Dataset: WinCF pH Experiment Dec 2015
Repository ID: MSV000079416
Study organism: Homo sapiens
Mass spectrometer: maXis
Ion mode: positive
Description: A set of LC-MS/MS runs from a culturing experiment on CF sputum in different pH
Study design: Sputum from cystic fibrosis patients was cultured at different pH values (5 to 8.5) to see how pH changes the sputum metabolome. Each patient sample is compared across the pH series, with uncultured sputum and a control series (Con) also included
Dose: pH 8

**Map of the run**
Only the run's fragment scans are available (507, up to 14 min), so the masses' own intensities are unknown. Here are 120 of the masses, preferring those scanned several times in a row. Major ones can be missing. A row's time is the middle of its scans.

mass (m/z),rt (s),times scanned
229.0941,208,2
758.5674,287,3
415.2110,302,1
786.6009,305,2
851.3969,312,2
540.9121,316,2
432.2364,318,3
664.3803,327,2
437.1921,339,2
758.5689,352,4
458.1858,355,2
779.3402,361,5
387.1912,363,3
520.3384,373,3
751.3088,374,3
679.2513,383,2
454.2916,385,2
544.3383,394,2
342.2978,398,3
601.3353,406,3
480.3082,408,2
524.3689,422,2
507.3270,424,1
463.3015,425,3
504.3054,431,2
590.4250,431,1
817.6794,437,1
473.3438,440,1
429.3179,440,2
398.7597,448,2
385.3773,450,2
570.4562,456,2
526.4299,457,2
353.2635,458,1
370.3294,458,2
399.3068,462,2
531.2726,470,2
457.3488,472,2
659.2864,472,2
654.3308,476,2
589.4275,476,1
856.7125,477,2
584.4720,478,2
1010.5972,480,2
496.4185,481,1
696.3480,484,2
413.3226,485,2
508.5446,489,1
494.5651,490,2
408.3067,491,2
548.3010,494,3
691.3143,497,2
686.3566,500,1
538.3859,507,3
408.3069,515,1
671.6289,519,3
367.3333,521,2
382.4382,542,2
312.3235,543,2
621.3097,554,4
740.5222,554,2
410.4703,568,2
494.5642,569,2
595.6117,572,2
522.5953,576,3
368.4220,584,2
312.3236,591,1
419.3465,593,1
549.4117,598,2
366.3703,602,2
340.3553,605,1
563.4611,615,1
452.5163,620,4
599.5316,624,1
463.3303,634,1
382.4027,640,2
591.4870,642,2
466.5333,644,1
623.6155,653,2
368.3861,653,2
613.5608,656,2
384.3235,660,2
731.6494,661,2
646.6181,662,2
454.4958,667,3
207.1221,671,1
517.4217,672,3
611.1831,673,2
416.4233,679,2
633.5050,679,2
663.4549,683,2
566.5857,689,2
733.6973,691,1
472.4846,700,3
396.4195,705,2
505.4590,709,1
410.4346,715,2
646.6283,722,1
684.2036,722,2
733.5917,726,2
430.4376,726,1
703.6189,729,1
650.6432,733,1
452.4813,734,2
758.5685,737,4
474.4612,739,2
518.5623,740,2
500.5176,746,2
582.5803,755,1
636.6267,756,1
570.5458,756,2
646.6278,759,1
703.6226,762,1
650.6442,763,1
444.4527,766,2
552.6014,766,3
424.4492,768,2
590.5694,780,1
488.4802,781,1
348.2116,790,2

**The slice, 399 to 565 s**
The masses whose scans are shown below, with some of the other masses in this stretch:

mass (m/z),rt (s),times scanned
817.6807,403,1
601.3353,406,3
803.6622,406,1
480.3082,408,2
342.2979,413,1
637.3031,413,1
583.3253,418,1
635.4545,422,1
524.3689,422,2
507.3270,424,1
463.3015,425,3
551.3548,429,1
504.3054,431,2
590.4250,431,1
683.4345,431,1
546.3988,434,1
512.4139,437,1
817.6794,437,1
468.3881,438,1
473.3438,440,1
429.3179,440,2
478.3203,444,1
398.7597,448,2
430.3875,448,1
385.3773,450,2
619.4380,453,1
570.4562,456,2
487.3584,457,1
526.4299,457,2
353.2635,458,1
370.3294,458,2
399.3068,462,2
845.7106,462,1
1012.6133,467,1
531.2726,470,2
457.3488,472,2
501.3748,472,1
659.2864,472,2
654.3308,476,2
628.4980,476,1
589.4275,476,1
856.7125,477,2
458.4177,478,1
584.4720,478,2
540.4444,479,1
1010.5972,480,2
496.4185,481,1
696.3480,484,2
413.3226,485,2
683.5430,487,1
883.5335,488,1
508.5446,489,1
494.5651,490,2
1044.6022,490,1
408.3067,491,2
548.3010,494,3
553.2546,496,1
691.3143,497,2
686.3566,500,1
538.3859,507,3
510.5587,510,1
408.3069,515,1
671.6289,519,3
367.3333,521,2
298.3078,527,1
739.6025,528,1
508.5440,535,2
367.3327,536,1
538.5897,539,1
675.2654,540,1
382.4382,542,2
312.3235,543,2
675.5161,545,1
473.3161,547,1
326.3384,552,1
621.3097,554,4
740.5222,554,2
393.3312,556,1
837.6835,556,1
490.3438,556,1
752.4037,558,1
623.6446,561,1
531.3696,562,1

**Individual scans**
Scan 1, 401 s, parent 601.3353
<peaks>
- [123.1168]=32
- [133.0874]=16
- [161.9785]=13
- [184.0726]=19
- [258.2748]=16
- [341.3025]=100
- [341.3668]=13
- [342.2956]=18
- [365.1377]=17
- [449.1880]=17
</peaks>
Tentatively the lipid LPI 18:0 (C27H53O12P, [M+H]+). A better scan would help confirm this.
Fragment ions:
  123.1168: C9H15+
  161.9785: C4H2O7+•
  341.3025: C21H41O3+

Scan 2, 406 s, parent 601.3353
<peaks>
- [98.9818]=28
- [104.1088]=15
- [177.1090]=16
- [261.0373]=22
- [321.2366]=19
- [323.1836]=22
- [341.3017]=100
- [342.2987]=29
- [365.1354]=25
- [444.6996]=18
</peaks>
Ion formula probably C27H54O12P+. A better scan would help confirm this.

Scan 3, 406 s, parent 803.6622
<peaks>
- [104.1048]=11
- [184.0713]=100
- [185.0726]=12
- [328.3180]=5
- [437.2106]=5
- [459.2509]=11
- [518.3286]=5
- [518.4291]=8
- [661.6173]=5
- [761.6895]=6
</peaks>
Tentatively the lipid SM 40:0;O4 (C45H93N2O8P, [M+H-H2O]+).
Fragment ions:
  328.3180: C20H42NO2+
  518.4291: C29H61NO4P+

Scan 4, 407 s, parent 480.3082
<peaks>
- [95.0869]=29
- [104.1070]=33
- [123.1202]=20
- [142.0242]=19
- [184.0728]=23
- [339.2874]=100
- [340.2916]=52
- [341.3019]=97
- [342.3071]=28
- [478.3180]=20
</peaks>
The ion is C23H47NO7P+. A better scan would help confirm this.
Fragment ions:
  104.1070: C5H14NO+
  339.2874: C21H39O3+
  341.3019: C21H41O3+

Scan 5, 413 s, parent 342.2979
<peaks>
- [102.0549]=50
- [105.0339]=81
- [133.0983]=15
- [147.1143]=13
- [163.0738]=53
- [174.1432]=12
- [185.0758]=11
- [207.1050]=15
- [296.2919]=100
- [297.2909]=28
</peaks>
The ion is C20H40NO3+.
Fragment ions:
  102.0549: C4H8NO2+
  105.0339: C7H5O+
  296.2919: C19H38NO+

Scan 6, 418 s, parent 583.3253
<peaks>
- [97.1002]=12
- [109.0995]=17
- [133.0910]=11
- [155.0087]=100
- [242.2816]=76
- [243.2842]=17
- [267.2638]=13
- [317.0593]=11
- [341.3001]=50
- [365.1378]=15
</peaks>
Low-mass fragments fit 97.1002 C7H13+.

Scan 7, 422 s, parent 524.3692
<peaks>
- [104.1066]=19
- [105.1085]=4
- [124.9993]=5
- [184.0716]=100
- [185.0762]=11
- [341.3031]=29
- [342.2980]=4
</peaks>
LPC 18:0, C26H54NO7P, [M+H]+; lysophosphatidylcholine by its class-specific fragments.
Fragment ions:
  104.1066: C5H14NO+
  124.9993: C2H6O4P+
  341.3031: C21H41O3+
  342.2980: C20H40NO3+

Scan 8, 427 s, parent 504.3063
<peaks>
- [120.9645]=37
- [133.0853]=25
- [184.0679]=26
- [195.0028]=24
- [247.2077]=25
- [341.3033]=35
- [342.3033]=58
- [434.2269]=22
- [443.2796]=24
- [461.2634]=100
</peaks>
Ion formula probably C23H48NNaO7P+. A better scan would help confirm this.

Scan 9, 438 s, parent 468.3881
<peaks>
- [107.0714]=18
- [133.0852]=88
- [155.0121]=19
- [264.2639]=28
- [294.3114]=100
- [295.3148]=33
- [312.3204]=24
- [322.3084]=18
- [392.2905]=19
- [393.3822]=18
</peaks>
Ion formula probably C24H54NO7+. The call may need more than this one scan.

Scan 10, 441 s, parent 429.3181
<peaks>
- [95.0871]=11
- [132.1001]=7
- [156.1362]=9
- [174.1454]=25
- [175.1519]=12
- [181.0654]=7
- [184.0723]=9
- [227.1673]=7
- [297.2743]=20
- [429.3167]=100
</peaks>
No annotation.

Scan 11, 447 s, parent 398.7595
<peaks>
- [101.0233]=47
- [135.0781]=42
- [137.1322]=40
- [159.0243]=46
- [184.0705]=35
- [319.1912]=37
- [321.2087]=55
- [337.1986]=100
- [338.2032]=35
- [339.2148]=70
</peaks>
Low-mass fragments fit 137.1322 C10H17+, 101.0233 C4H5O3+.

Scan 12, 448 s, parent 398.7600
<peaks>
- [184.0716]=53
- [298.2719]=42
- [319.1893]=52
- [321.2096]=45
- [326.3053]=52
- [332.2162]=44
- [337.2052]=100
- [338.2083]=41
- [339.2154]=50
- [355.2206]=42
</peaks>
Not annotated.

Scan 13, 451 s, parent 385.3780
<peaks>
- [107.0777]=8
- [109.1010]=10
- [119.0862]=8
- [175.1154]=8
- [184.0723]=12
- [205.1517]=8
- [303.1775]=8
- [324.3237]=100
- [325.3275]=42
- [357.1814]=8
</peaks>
Low-mass fragments fit 119.0862 C9H11+, 109.1010 C8H13+.

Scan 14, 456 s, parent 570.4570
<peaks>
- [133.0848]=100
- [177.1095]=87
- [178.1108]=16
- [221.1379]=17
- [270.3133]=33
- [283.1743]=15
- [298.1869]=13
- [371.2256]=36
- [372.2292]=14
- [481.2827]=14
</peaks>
Unassigned.

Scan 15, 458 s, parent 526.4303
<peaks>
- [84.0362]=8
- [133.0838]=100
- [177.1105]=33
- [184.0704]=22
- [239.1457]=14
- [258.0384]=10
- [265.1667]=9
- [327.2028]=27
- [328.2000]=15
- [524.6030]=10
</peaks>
Ion formula probably C27H60NO8+. A better scan would help confirm this. Much of the strong signal is not assigned to this ion.

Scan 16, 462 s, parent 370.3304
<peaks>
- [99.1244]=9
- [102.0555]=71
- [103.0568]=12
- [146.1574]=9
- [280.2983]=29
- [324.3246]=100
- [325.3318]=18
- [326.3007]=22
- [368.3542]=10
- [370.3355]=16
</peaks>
The ion is C22H44NO3+.
Fragment ions:
  102.0555: C4H8NO2+
  280.2983: C19H38N+
  324.3246: C21H42NO+

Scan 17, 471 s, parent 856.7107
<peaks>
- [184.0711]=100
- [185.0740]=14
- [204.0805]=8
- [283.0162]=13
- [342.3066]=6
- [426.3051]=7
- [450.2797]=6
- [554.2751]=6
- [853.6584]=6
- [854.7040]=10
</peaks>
Level 3: PC O-42:2 | C50H98NO7P | [M+H]+.
Fragment ions:
  204.0805: C15H10N+

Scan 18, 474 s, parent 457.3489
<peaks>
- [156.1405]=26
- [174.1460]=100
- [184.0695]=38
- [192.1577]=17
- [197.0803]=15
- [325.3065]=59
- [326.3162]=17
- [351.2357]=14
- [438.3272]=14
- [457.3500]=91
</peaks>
Precursor loses C5H8O4 to 325.3065.

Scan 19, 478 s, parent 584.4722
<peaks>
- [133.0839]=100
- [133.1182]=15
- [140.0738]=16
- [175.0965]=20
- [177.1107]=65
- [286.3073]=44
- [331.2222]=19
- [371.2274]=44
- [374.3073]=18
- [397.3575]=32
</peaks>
Ion formula probably C30H66NO9+. A better scan would help confirm this.

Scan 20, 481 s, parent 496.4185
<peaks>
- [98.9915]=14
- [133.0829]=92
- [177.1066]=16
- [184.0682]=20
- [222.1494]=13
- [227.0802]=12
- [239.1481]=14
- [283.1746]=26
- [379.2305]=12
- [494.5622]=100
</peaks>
Ion formula probably C26H58NO7+. Much of the strong signal is not assigned to this ion.

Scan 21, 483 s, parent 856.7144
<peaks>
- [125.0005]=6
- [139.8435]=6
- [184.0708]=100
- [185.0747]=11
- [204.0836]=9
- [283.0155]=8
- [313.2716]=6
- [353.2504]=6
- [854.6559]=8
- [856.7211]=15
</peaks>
[M+H]+ of PC O-42:2, C50H98NO7P (rule-based lipid annotation).
Fragment ions:
  125.0005: C2H6O4P+
  313.2716: C19H37O3+
  856.7211: C50H99NO7P+ precursor

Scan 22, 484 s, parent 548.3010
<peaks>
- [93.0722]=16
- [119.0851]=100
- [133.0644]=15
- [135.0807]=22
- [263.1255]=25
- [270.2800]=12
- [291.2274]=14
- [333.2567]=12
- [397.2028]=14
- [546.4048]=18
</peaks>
Low-mass fragments fit 135.0807 C9H11O+, 119.0851 C9H11+.

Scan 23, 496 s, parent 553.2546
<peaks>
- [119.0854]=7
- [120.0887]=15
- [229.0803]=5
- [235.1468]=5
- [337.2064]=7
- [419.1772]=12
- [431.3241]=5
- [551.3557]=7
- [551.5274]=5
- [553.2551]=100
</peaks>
Low-mass fragments fit 119.0854 C9H11+.

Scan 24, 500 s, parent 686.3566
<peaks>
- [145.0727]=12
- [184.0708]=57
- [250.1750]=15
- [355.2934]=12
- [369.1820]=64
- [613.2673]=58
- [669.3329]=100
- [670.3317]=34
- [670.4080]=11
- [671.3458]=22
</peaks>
Tentative formulas, best first: C34H53N3NaO10+, score 0.09. Precursor loses NH3 to 669.3329.

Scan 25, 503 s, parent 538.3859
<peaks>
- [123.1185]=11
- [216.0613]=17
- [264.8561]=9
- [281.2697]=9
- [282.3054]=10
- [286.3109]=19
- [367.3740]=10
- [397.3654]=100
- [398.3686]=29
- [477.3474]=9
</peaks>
LPE 22:0, C27H56NO7P, [M+H]+; lysophosphatidylethanolamine by its class-specific fragments.
Fragment ions:
  216.0613: C5H15NO6P+
  286.3109: C18H40NO+
  397.3654: C25H49O3+

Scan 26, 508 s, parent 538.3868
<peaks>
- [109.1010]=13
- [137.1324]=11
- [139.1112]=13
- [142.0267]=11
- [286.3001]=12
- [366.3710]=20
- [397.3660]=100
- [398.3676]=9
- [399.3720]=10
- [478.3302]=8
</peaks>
Likely formula C27H56NO7P ([M+H]+, ion C27H57NO7P+). A better scan would help confirm this.
Fragment ions:
  109.1010: C8H13+
  137.1324: C10H17+
  139.1112: C9H15O+
  142.0267: C2H9NO4P+
  366.3710: C24H48NO+
  397.3660: C25H49O3+
  478.3302: C24H49NO6P+

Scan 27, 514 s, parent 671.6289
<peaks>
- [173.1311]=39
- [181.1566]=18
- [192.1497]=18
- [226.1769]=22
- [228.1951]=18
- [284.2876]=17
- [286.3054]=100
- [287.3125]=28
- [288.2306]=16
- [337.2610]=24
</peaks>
No confident match or formula.

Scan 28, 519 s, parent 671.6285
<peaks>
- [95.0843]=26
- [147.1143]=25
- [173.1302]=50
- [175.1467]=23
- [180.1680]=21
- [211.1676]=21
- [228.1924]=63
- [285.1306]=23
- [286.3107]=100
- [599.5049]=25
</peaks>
Unassigned.

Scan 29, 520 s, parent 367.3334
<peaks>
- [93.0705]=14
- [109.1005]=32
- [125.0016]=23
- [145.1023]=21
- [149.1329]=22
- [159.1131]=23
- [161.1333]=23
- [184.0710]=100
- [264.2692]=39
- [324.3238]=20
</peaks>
Low-mass fragments fit 149.1329 C11H17+, 109.1005 C8H13+, 93.0705 C7H9+.

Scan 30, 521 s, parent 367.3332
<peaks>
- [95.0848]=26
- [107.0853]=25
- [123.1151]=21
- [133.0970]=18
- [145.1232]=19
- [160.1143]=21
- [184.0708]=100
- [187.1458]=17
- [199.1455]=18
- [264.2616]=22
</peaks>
Low-mass fragments fit 107.0853 C8H11+, 95.0848 C7H11+.

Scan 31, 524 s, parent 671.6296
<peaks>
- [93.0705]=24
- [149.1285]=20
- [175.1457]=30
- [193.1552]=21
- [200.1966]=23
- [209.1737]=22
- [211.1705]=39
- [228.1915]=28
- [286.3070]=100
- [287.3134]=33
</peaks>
Low-mass fragments fit 93.0705 C7H9+.

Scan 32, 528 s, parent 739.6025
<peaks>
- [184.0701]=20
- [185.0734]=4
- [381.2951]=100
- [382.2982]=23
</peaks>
The ion is C42H84NaO8+.
Fragment ions:
  381.2951: C21H42NaO4+

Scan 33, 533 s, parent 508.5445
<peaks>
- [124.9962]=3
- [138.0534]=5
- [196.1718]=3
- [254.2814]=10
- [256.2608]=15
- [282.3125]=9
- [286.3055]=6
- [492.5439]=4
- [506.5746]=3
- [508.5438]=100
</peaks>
Tentative formulas, best first: C34H70NO+, score 0.31.

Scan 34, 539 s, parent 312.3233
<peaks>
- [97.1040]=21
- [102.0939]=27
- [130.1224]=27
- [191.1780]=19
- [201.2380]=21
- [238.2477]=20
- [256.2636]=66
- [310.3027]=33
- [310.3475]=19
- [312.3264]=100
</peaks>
Ion formula probably C20H42NO+. Much of the strong signal is not assigned to this ion.

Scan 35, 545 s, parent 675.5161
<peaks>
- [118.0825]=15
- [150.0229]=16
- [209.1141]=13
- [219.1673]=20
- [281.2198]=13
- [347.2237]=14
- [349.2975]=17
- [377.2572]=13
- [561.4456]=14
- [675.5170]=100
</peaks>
Ion formula probably C39H72NaO7+. This ion alone may not settle the call.

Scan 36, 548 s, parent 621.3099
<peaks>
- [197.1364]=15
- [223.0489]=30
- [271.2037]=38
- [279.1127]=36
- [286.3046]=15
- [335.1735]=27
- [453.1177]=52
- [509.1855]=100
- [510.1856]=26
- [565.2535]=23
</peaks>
Likely formula C33H50O7P2 ([M+H]+, ion C33H51O7P2+).
Possible structures for C33H50O7P2 [M+H]+ (probability):
  0.45 CC(C)(C)c1ccc(OP2OCC3(CO2)COP(=O)(Oc2ccc(C(C)(C)C)cc2C(C)(C)C)OC3)c(C(C)(C)C)c1
  0.55 not listed
Fragment ions:
  223.0489: C4H17O6P2+
  271.2037: C19H27O+
  453.1177: C21H27O7P2+
  509.1855: C25H35O7P2+

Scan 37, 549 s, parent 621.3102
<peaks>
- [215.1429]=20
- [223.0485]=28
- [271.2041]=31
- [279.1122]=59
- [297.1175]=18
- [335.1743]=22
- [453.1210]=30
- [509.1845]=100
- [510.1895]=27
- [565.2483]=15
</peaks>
Likely formula C33H50O7P2 ([M+H]+, ion C33H51O7P2+).
Possible structures for C33H50O7P2 [M+H]+ (probability):
  0.45 CC(C)(C)c1ccc(OP2OCC3(CO2)COP(=O)(Oc2ccc(C(C)(C)C)cc2C(C)(C)C)OC3)c(C(C)(C)C)c1
  0.55 not listed
Fragment ions:
  215.1429: C15H19O+
  223.0485: C4H17O6P2+
  271.2041: C19H27O+
  453.1210: C21H27O7P2+
  509.1845: C25H35O7P2+
  565.2483: C29H43O7P2+

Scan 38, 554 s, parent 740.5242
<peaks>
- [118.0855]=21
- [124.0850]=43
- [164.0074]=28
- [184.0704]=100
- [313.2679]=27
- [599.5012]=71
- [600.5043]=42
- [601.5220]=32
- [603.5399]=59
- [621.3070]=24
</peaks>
The ion is C41H75NO8P+. A better scan would help confirm this.

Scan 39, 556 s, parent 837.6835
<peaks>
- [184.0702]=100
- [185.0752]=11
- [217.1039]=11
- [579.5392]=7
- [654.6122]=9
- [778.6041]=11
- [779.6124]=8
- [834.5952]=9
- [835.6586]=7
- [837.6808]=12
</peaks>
Ion formula probably C49H94N2O6P+. A better scan would help confirm this.

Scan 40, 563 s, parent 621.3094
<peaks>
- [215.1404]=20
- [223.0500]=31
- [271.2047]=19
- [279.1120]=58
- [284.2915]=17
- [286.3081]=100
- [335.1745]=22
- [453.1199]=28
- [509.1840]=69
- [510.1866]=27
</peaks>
Likely formula C33H50O7P2 ([M+H]+, ion C33H51O7P2+). A better scan would help confirm this.
Possible structures for C33H50O7P2 [M+H]+ (probability):
  0.36 CC(C)(C)c1ccc(OP2OCC3(CO2)COP(=O)(Oc2ccc(C(C)(C)C)cc2C(C)(C)C)OC3)c(C(C)(C)C)c1
  0.64 not listed
Fragment ions:
  271.2047: C19H27O+
  453.1199: C21H27O7P2+
  509.1840: C25H35O7P2+

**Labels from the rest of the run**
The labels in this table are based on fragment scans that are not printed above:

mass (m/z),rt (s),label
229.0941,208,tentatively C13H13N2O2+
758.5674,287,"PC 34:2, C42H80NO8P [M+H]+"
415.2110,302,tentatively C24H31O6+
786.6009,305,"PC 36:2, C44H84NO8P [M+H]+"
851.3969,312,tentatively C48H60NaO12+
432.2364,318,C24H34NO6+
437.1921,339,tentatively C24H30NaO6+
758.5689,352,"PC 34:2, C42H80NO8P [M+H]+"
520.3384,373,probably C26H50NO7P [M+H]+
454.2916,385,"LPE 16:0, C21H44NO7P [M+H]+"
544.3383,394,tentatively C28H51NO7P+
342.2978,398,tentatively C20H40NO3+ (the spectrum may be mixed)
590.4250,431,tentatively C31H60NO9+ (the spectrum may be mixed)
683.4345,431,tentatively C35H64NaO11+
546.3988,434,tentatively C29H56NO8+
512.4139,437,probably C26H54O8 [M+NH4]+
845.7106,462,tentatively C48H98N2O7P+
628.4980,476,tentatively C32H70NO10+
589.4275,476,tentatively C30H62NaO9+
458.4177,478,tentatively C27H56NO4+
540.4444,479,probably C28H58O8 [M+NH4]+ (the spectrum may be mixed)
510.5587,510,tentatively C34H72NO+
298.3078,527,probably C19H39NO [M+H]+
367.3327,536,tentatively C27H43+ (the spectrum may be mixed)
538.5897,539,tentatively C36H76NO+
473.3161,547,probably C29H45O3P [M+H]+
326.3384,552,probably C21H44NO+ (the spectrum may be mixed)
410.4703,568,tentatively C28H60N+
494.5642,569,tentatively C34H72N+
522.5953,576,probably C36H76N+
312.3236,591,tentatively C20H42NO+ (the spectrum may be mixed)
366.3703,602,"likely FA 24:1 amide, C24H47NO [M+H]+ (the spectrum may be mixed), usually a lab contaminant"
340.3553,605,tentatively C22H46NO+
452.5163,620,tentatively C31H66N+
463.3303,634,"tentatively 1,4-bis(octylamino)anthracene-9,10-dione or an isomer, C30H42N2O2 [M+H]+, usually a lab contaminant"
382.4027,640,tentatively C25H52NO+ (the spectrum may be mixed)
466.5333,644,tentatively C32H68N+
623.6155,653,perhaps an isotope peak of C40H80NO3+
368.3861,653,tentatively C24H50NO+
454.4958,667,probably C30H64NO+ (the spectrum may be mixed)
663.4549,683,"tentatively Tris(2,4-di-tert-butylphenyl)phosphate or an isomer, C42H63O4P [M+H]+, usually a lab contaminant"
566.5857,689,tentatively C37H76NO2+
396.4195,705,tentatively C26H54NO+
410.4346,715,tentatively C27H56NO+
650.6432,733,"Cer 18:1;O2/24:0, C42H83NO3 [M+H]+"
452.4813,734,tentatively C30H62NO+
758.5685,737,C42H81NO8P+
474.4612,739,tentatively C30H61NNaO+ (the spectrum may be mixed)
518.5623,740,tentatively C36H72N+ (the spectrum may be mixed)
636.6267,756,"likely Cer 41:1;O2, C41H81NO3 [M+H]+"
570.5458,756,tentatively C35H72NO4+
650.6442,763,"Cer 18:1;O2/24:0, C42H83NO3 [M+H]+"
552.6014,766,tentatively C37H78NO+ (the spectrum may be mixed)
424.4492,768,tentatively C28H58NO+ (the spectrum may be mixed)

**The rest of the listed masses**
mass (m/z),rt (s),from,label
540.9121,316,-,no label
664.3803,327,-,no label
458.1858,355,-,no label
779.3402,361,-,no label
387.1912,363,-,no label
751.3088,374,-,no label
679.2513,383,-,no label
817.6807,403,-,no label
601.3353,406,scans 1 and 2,"tentatively LPI 18:0, C27H53O12P [M+H]+"
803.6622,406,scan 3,"tentatively SM 40:0;O4, C45H93N2O8P [M+H-H2O]+"
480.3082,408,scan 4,probably C23H47NO7P+
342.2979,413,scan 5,C20H40NO3+
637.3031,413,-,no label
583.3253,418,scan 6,no label
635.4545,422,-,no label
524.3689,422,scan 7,"LPC 18:0, C26H54NO7P [M+H]+"
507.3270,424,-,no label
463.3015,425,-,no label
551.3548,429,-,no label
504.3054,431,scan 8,tentatively C23H48NNaO7P+
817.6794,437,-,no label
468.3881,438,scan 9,tentatively C24H54NO7+
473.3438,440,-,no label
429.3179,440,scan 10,no label
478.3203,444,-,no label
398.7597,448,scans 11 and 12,no label
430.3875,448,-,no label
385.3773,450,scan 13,no label
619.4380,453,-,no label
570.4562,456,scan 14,no label
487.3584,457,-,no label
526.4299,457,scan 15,tentatively C27H60NO8+ (the spectrum may be mixed)
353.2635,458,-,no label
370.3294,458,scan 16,C22H44NO3+
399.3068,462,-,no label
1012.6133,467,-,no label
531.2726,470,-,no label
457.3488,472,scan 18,no label
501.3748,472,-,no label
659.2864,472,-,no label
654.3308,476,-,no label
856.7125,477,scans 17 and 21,"PC O-42:2, C50H98NO7P [M+H]+"
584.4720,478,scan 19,tentatively C30H66NO9+
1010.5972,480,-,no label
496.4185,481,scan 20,tentatively C26H58NO7+ (the spectrum may be mixed)
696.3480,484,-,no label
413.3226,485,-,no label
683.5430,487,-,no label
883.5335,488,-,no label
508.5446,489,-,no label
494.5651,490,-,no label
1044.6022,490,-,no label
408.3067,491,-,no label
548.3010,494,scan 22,no label
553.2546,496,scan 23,no label
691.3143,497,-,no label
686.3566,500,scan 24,no label
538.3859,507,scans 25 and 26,"LPE 22:0, C27H56NO7P [M+H]+"
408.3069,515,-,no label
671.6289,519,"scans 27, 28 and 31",no label
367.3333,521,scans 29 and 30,no label
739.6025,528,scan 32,C42H84NaO8+
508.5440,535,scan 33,no label
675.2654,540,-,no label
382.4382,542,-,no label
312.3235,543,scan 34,tentatively C20H42NO+ (the spectrum may be mixed)
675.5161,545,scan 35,tentatively C39H72NaO7+
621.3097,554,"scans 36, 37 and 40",probably C33H50O7P2 [M+H]+
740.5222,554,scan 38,probably C41H75NO8P+
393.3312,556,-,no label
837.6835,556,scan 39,tentatively C49H94N2O6P+
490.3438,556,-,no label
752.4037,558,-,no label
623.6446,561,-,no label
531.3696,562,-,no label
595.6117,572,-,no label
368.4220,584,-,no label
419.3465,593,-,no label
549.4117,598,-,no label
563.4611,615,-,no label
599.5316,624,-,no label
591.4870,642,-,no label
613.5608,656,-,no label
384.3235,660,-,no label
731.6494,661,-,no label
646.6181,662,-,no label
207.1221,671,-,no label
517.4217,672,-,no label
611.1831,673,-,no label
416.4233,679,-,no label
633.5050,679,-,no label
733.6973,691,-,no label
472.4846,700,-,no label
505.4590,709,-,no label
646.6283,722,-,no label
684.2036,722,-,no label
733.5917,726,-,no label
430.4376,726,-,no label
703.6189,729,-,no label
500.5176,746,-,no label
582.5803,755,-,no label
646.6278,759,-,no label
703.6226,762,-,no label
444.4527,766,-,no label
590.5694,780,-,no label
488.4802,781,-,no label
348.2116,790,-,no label